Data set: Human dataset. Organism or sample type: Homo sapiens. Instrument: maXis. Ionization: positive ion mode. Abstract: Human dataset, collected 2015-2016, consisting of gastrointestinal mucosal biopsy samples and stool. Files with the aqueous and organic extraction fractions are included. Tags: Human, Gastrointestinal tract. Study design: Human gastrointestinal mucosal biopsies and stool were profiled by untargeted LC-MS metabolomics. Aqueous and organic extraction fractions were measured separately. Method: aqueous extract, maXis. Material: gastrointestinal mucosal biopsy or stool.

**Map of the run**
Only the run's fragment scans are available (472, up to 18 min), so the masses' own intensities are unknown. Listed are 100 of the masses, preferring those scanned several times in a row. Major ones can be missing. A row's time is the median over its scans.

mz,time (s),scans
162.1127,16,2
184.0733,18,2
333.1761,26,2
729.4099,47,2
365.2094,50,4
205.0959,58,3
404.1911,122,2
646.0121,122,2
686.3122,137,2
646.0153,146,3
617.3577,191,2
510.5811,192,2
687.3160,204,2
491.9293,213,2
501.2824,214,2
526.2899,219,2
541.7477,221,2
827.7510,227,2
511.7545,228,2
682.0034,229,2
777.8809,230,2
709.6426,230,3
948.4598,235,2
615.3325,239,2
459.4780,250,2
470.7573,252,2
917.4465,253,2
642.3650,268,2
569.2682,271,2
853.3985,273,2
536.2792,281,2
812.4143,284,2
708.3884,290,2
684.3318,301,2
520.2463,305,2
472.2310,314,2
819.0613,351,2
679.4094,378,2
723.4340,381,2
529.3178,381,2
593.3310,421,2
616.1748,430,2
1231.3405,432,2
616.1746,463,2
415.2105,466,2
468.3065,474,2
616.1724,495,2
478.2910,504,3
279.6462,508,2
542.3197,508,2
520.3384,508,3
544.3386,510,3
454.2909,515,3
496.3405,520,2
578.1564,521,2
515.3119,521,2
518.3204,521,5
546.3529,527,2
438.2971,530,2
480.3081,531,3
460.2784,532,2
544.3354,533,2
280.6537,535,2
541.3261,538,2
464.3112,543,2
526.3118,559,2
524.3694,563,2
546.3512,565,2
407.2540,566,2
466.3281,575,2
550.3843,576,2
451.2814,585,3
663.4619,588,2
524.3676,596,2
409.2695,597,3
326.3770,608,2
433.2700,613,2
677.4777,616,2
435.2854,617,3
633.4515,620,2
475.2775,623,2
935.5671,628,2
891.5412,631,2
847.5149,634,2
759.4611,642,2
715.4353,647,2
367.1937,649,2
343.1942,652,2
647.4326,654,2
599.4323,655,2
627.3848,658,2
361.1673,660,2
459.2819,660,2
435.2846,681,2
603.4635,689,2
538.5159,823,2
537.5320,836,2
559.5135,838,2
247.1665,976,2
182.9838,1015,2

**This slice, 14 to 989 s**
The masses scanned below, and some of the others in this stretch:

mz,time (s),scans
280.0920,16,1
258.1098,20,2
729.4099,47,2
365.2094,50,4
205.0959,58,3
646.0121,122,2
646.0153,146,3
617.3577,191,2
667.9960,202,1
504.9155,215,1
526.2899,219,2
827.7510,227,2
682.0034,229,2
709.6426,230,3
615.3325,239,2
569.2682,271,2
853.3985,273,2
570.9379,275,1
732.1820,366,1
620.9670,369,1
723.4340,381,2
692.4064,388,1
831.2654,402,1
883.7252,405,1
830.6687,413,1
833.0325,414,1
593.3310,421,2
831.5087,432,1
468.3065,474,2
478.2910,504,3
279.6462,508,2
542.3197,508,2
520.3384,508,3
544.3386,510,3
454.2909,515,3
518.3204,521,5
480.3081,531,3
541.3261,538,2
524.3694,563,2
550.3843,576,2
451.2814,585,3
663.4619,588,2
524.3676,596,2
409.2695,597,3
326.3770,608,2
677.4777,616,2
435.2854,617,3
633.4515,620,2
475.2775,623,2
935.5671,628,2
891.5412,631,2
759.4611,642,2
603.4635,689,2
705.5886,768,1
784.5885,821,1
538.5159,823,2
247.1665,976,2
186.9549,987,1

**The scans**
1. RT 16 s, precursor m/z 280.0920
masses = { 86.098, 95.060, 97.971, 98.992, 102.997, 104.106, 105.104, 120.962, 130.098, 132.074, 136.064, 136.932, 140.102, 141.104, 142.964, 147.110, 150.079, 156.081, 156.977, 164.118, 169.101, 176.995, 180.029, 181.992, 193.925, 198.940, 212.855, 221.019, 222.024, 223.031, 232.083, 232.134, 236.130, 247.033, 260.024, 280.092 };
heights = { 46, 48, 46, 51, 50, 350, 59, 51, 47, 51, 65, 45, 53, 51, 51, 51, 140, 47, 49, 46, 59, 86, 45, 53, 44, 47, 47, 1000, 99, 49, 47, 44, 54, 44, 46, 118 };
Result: Tentatively Glycero-3-phosphocholine, C[N+](C)(C)CCOP(=O)([O-])OCC(O)CO (C8H20NO6P, [M+Na]+). Likely class: Glycerophospholipids.
Assigned peaks: 280.092 C8H20NNaO6P+ precursor; 221.019 C5H11NaO6P+ (loss of C3H9N); 104.106 C5H14NO+ (loss of C3H6NaO5P); 86.098 C5H12N+ (loss of C3H8NaO6P)
Chance of each structure for C8H20NO6P [M+Na]+: Glycero-3-phosphocholine, C[N+](C)(C)CCOP(=O)([O-])OCC(O)CO (58%); beta-glycerylphosphocholine, C[N+](C)(C)CCOP(=O)([O-])OC(CO)CO (11%); not listed (31%)

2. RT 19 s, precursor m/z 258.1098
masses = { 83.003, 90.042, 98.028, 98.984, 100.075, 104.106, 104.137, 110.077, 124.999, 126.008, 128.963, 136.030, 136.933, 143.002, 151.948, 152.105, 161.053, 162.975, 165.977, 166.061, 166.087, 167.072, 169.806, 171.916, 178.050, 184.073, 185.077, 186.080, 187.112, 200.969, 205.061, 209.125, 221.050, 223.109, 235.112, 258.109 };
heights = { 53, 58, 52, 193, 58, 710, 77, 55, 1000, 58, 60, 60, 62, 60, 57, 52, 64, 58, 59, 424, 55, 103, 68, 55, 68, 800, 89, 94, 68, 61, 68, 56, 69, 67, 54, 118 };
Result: Appears at about the same time as scan 1, and together they fit one molecule, C8H20NO6P, as [M+Na]+ there and [M+H]+ here. So this ion is probably C8H21NO6P+.
Assigned peaks: 258.109 C8H21NO6P+ precursor; 205.061 C8H14O4P+ (loss of 2 H2O + NH3); 184.073 C5H15NO4P+ (loss of C3H6O2); 166.061 C5H13NO3P+ (loss of C3H8O3); 124.999 C2H6O4P+ (loss of C6H15NO2); 104.106 C5H14NO+ (loss of C3H7O5P); 100.075 C5H10NO+; 98.984 H4O4P+ (loss of C8H17NO2)

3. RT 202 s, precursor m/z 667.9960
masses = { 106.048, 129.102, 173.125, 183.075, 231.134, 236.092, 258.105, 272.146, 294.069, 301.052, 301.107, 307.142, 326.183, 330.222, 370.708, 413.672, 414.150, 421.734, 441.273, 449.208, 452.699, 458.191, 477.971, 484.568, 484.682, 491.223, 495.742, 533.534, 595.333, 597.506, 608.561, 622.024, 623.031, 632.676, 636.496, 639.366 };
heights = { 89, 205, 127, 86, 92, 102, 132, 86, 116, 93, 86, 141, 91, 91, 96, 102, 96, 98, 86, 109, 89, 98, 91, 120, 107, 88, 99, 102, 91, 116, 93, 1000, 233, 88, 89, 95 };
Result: Low-mass fragments fit 106.048 C3H8NO3+.

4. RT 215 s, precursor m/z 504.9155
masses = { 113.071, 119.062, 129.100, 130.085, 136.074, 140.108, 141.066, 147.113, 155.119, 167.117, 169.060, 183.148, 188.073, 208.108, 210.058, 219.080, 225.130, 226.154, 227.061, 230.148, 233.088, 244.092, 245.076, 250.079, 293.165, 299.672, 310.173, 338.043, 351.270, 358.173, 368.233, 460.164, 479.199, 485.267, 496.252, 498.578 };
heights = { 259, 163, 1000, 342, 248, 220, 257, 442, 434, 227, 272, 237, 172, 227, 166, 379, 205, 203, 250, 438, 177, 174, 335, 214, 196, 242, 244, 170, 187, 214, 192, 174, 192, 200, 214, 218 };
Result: Low-mass fragments fit 155.119 C8H15N2O+, 113.071 C5H9N2O+.

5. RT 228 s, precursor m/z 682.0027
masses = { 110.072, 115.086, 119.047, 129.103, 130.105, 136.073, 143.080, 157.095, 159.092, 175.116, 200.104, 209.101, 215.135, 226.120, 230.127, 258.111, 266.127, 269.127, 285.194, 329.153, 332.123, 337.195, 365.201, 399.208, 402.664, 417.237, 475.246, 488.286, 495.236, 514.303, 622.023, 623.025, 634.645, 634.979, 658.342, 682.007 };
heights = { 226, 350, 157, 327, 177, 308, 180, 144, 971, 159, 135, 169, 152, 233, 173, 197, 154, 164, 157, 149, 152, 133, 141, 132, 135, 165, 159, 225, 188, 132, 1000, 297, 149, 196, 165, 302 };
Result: Low-mass fragments fit 129.103 C6H13N2O+, 115.086 C5H11N2O+.

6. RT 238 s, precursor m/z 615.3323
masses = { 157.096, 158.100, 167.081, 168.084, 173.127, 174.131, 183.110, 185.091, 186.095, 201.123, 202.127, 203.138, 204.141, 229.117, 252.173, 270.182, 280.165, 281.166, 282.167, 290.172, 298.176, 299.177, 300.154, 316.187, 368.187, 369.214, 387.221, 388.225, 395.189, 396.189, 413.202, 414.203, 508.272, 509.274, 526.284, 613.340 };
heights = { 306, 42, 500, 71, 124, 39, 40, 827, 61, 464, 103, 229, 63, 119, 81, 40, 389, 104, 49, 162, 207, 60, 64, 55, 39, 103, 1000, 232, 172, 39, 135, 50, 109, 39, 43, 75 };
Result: C27H47N6O10+; most likely C27H46N6O10 as [M+H]+. No structure assigned. Likely class: Polypeptides.
Assigned peaks: 526.284 C24H40N5O8+ (loss of C3H7NO2); 413.202 C18H29N4O7+; 316.187 C14H26N3O5+; 300.154 C13H22N3O5+; 298.176 C14H24N3O4+; 280.165 C14H22N3O3+; 252.173 C18H22N+; 203.138 C9H19N2O3+; 201.123 C9H17N2O3+; 185.091 C8H13N2O3+; 173.127 C8H17N2O2+; 167.081 C8H11N2O2+; 157.096 C7H13N2O2+

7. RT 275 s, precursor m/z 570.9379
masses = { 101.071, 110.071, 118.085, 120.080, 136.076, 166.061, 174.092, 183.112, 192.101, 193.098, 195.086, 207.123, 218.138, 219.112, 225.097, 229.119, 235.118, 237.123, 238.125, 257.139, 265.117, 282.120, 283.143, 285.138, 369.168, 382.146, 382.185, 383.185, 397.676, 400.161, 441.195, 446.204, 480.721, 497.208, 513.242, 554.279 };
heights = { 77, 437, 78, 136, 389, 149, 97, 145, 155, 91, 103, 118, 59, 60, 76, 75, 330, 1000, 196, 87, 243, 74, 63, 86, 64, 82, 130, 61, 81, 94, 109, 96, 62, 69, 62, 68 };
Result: Low-mass fragments fit 120.080 C8H10N+, 118.085 C5H12NO2+, 101.071 C4H9N2O+.

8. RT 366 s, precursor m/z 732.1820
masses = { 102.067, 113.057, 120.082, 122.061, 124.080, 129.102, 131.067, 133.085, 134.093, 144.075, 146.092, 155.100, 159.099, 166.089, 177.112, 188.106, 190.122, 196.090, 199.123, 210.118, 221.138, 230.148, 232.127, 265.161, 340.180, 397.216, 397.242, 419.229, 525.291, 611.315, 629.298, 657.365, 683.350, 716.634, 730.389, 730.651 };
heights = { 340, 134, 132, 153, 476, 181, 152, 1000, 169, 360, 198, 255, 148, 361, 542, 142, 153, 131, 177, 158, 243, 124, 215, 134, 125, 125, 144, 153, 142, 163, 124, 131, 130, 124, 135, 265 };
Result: Low-mass fragments fit 144.075 C5H10N3O2+, 122.061 C7H8NO+.

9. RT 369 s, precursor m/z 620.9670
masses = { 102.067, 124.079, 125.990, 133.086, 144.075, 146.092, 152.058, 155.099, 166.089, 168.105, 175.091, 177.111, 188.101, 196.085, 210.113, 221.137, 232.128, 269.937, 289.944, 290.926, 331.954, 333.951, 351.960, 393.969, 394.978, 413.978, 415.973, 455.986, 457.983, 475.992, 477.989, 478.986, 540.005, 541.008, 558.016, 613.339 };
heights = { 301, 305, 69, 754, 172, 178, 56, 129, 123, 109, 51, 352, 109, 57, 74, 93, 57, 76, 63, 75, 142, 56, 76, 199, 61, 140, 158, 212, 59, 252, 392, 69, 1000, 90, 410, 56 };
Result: Likely inorganic or metal-containing ion. This scan alone may not settle the call.

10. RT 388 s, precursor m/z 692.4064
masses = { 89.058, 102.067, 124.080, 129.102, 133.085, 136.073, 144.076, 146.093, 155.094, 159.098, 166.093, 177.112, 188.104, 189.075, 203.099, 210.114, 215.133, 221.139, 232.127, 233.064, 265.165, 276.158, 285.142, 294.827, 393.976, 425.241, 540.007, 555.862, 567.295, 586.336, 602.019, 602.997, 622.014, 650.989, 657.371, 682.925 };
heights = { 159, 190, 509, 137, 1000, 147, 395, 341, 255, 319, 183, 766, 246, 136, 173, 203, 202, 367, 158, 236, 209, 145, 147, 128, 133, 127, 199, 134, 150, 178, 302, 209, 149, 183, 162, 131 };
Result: Precursor loses H2O + NH3 to 657.371. Low-mass fragments fit 89.058 C4H9O2+. Commonly read as 89.058 (polyethylene glycol unit), though other structures fit.

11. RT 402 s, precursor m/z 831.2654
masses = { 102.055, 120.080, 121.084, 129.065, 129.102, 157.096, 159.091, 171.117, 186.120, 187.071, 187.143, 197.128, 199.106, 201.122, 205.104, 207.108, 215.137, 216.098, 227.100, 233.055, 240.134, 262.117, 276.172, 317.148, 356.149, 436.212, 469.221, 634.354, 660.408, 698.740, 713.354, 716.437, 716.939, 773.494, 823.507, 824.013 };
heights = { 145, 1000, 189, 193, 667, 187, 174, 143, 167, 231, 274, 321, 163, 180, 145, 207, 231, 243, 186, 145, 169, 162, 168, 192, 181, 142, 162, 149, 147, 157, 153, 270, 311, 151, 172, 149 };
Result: Low-mass fragments fit 171.117 C13H15+, 102.055 C4H8NO2+.

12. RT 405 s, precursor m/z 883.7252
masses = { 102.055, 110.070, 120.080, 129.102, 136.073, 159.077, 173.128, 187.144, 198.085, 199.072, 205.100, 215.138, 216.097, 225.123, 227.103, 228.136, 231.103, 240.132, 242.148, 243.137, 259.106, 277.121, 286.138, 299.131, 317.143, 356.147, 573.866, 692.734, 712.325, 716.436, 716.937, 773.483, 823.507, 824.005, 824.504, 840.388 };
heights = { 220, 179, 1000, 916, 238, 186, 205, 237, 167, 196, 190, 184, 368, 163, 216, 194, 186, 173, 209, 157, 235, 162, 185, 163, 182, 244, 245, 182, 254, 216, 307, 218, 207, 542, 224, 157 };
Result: Low-mass fragments fit 120.080 C8H10N+, 102.055 C4H8NO2+. Commonly read as 120.080 (phenylalanine immonium), though other structures fit.

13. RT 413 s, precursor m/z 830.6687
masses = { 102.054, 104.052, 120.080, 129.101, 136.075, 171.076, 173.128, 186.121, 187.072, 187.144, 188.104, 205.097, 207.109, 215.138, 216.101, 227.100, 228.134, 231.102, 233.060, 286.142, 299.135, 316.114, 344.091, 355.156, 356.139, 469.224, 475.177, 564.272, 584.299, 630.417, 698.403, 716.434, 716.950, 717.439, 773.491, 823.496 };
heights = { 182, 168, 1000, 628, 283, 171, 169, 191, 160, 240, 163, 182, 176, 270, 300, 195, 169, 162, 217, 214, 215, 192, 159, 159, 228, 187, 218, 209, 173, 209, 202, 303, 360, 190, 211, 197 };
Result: Low-mass fragments fit 120.080 C8H10N+, 102.054 C4H8NO2+. Commonly read as 120.080 (phenylalanine immonium), though other structures fit.

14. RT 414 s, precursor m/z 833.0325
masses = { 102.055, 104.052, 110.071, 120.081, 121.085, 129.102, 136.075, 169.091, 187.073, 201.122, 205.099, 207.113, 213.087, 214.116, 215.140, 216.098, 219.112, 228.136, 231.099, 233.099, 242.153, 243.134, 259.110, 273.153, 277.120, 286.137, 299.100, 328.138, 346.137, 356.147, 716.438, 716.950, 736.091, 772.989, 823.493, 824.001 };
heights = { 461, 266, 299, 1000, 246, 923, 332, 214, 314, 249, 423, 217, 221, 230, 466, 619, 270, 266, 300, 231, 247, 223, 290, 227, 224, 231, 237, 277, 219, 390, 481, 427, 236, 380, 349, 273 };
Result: Low-mass fragments fit 120.081 C8H10N+, 102.055 C4H8NO2+. Commonly read as 120.081 (phenylalanine immonium), though other structures fit.

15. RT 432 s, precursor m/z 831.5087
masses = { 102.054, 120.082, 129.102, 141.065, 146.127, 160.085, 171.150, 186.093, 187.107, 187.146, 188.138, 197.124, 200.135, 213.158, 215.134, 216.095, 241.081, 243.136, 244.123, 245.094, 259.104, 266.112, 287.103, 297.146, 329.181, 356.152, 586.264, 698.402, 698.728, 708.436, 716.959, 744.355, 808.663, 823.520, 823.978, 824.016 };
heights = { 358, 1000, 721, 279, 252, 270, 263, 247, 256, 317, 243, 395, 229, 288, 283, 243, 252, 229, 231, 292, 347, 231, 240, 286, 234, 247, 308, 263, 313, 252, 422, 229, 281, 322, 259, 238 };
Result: Low-mass fragments fit 171.150 C9H19N2O+, 146.127 C6H16N3O+, 102.054 C4H8NO2+.

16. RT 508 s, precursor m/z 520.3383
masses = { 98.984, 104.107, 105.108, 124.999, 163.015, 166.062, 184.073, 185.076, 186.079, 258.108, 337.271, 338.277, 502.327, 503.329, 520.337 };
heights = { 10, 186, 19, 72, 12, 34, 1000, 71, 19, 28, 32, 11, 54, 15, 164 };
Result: [M+H]+ of LPC 18:2, C26H50NO7P (rule-based lipid annotation).
Assigned peaks: 520.337 C26H51NO7P+ precursor; 502.327 C26H49NO6P+ (loss of H2O); 184.073 C5H15NO4P+; 124.999 C2H6O4P+; 104.107 C5H14NO+

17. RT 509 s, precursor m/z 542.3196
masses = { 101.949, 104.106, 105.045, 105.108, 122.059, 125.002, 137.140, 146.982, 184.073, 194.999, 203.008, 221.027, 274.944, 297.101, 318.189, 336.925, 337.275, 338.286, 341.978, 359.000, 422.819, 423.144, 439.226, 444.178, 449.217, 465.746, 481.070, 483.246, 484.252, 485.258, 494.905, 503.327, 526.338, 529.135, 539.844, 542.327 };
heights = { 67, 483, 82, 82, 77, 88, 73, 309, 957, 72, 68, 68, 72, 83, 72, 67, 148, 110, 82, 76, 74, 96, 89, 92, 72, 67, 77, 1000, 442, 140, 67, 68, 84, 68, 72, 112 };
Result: Comes out with scan 16, and the two masses fit one molecule, C26H50NO7P, as [M+H]+ there and [M+Na]+ here. The ion is then C26H50NNaO7P+.
Assigned peaks: 542.327 C26H50NNaO7P+ precursor; 483.246 C23H41NaO7P+ (loss of C3H9N); 338.286 C24H36N+; 337.275 C21H37O3+; 146.982 C2H5NaO4P+; 104.106 C5H14NO+

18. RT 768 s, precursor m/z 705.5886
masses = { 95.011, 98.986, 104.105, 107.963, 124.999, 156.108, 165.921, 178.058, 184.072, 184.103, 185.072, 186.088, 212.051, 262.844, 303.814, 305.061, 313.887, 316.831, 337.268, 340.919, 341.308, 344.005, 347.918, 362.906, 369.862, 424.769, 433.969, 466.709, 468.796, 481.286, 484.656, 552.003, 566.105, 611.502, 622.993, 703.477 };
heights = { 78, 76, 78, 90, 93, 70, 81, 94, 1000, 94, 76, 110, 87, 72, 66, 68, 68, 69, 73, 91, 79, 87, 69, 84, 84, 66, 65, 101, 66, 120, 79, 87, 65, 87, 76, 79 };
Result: [M+H]+ of SM 34:0;O2, C39H81N2O6P (rule-based lipid annotation).
Assigned peaks: 186.088 C5H17NO4P+; 184.072 C5H15NO4P+; 124.999 C2H6O4P+; 95.011 C5H3O2+

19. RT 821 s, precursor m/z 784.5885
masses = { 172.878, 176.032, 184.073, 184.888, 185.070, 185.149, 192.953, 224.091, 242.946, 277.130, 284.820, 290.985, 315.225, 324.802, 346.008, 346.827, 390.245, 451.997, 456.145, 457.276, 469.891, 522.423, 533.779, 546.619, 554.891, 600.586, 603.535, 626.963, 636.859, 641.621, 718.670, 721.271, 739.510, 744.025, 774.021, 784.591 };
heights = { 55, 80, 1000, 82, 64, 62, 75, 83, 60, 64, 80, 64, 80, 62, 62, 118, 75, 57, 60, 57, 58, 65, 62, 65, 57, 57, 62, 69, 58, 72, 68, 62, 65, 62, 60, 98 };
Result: Ion formula probably C44H83NO8P+. This scan alone may not settle the call.
Assigned peaks: 784.591 C44H83NO8P+ precursor; 603.535 C39H71O4+ (loss of C5H12NO4P); 522.423 C28H61NO5P+; 224.091 C11H14NO4+; 192.953 C4H2O7P+; 184.073 C5H15NO4P+

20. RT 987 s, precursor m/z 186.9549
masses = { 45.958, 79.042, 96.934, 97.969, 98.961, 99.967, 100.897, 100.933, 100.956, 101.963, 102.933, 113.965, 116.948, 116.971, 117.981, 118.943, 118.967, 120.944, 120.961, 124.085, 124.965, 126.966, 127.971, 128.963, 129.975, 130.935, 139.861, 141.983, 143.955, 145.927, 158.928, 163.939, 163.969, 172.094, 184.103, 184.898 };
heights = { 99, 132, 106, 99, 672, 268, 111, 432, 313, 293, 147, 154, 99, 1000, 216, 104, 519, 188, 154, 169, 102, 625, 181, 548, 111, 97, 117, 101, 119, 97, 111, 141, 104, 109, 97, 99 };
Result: Likely inorganic or metal-containing ion.

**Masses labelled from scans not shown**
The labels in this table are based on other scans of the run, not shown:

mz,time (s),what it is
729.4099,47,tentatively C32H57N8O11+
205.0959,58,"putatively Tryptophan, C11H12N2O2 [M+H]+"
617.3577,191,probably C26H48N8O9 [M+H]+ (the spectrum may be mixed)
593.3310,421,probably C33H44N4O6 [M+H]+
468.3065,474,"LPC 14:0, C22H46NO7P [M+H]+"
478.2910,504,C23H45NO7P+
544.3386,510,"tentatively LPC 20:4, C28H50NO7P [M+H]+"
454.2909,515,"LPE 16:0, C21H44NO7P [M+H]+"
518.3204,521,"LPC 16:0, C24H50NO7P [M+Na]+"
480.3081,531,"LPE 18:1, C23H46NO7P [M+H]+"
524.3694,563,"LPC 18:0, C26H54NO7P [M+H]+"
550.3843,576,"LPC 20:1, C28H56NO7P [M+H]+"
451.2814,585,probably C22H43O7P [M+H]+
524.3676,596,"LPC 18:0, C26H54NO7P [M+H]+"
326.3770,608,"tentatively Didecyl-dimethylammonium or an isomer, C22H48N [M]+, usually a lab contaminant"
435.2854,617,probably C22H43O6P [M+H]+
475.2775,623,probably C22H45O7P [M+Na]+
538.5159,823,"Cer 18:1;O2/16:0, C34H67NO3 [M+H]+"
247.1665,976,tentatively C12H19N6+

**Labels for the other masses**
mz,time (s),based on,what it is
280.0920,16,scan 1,"tentatively Glycero-3-phosphocholine, C8H20NO6P [M+Na]+"
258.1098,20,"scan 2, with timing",probably [M+H]+ of the molecule that gives 280.0920 (tentatively Glycero-3-phosphocholine)
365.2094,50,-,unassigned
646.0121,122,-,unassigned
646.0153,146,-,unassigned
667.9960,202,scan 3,unassigned
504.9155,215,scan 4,unassigned
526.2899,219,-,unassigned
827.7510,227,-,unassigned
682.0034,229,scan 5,unassigned
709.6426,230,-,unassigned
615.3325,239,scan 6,probably C27H46N6O10 [M+H]+
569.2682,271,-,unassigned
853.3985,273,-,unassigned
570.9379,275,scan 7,unassigned
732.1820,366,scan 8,unassigned
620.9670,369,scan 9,probably an inorganic or metal-containing ion
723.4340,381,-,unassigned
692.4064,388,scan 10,unassigned
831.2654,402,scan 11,unassigned
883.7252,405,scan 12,unassigned
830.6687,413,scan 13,unassigned
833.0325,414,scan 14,unassigned
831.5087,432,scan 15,unassigned
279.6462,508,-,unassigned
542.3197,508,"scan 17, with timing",probably [M+Na]+ of the molecule that gives 520.3384 (LPC 18:2)
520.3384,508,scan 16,"LPC 18:2, C26H50NO7P [M+H]+"
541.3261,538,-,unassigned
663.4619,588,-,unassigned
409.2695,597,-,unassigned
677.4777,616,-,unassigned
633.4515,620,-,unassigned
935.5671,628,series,"probably a PEG-type polymer or detergent, one of a series with steps of C2H4O"
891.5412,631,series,"probably a PEG-type polymer or detergent, one of a series with steps of C2H4O"
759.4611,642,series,"probably a PEG-type polymer or detergent, one of a series with steps of C2H4O"
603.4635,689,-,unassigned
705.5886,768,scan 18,"SM 34:0;O2, C39H81N2O6P [M+H]+"
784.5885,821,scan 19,tentatively C44H83NO8P+
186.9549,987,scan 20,probably an inorganic or metal-containing ion

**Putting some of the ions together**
- At 16 s, 2 masses probably come from one molecule, tentatively Glycero-3-phosphocholine (C8H20NO6P): 280.0920 [M+Na]+ and 258.1098 [M+H]+.
- At 508 s, 2 masses probably come from one molecule, LPC 18:2 (C26H50NO7P): 520.3384 [M+H]+ and 542.3197 [M+Na]+.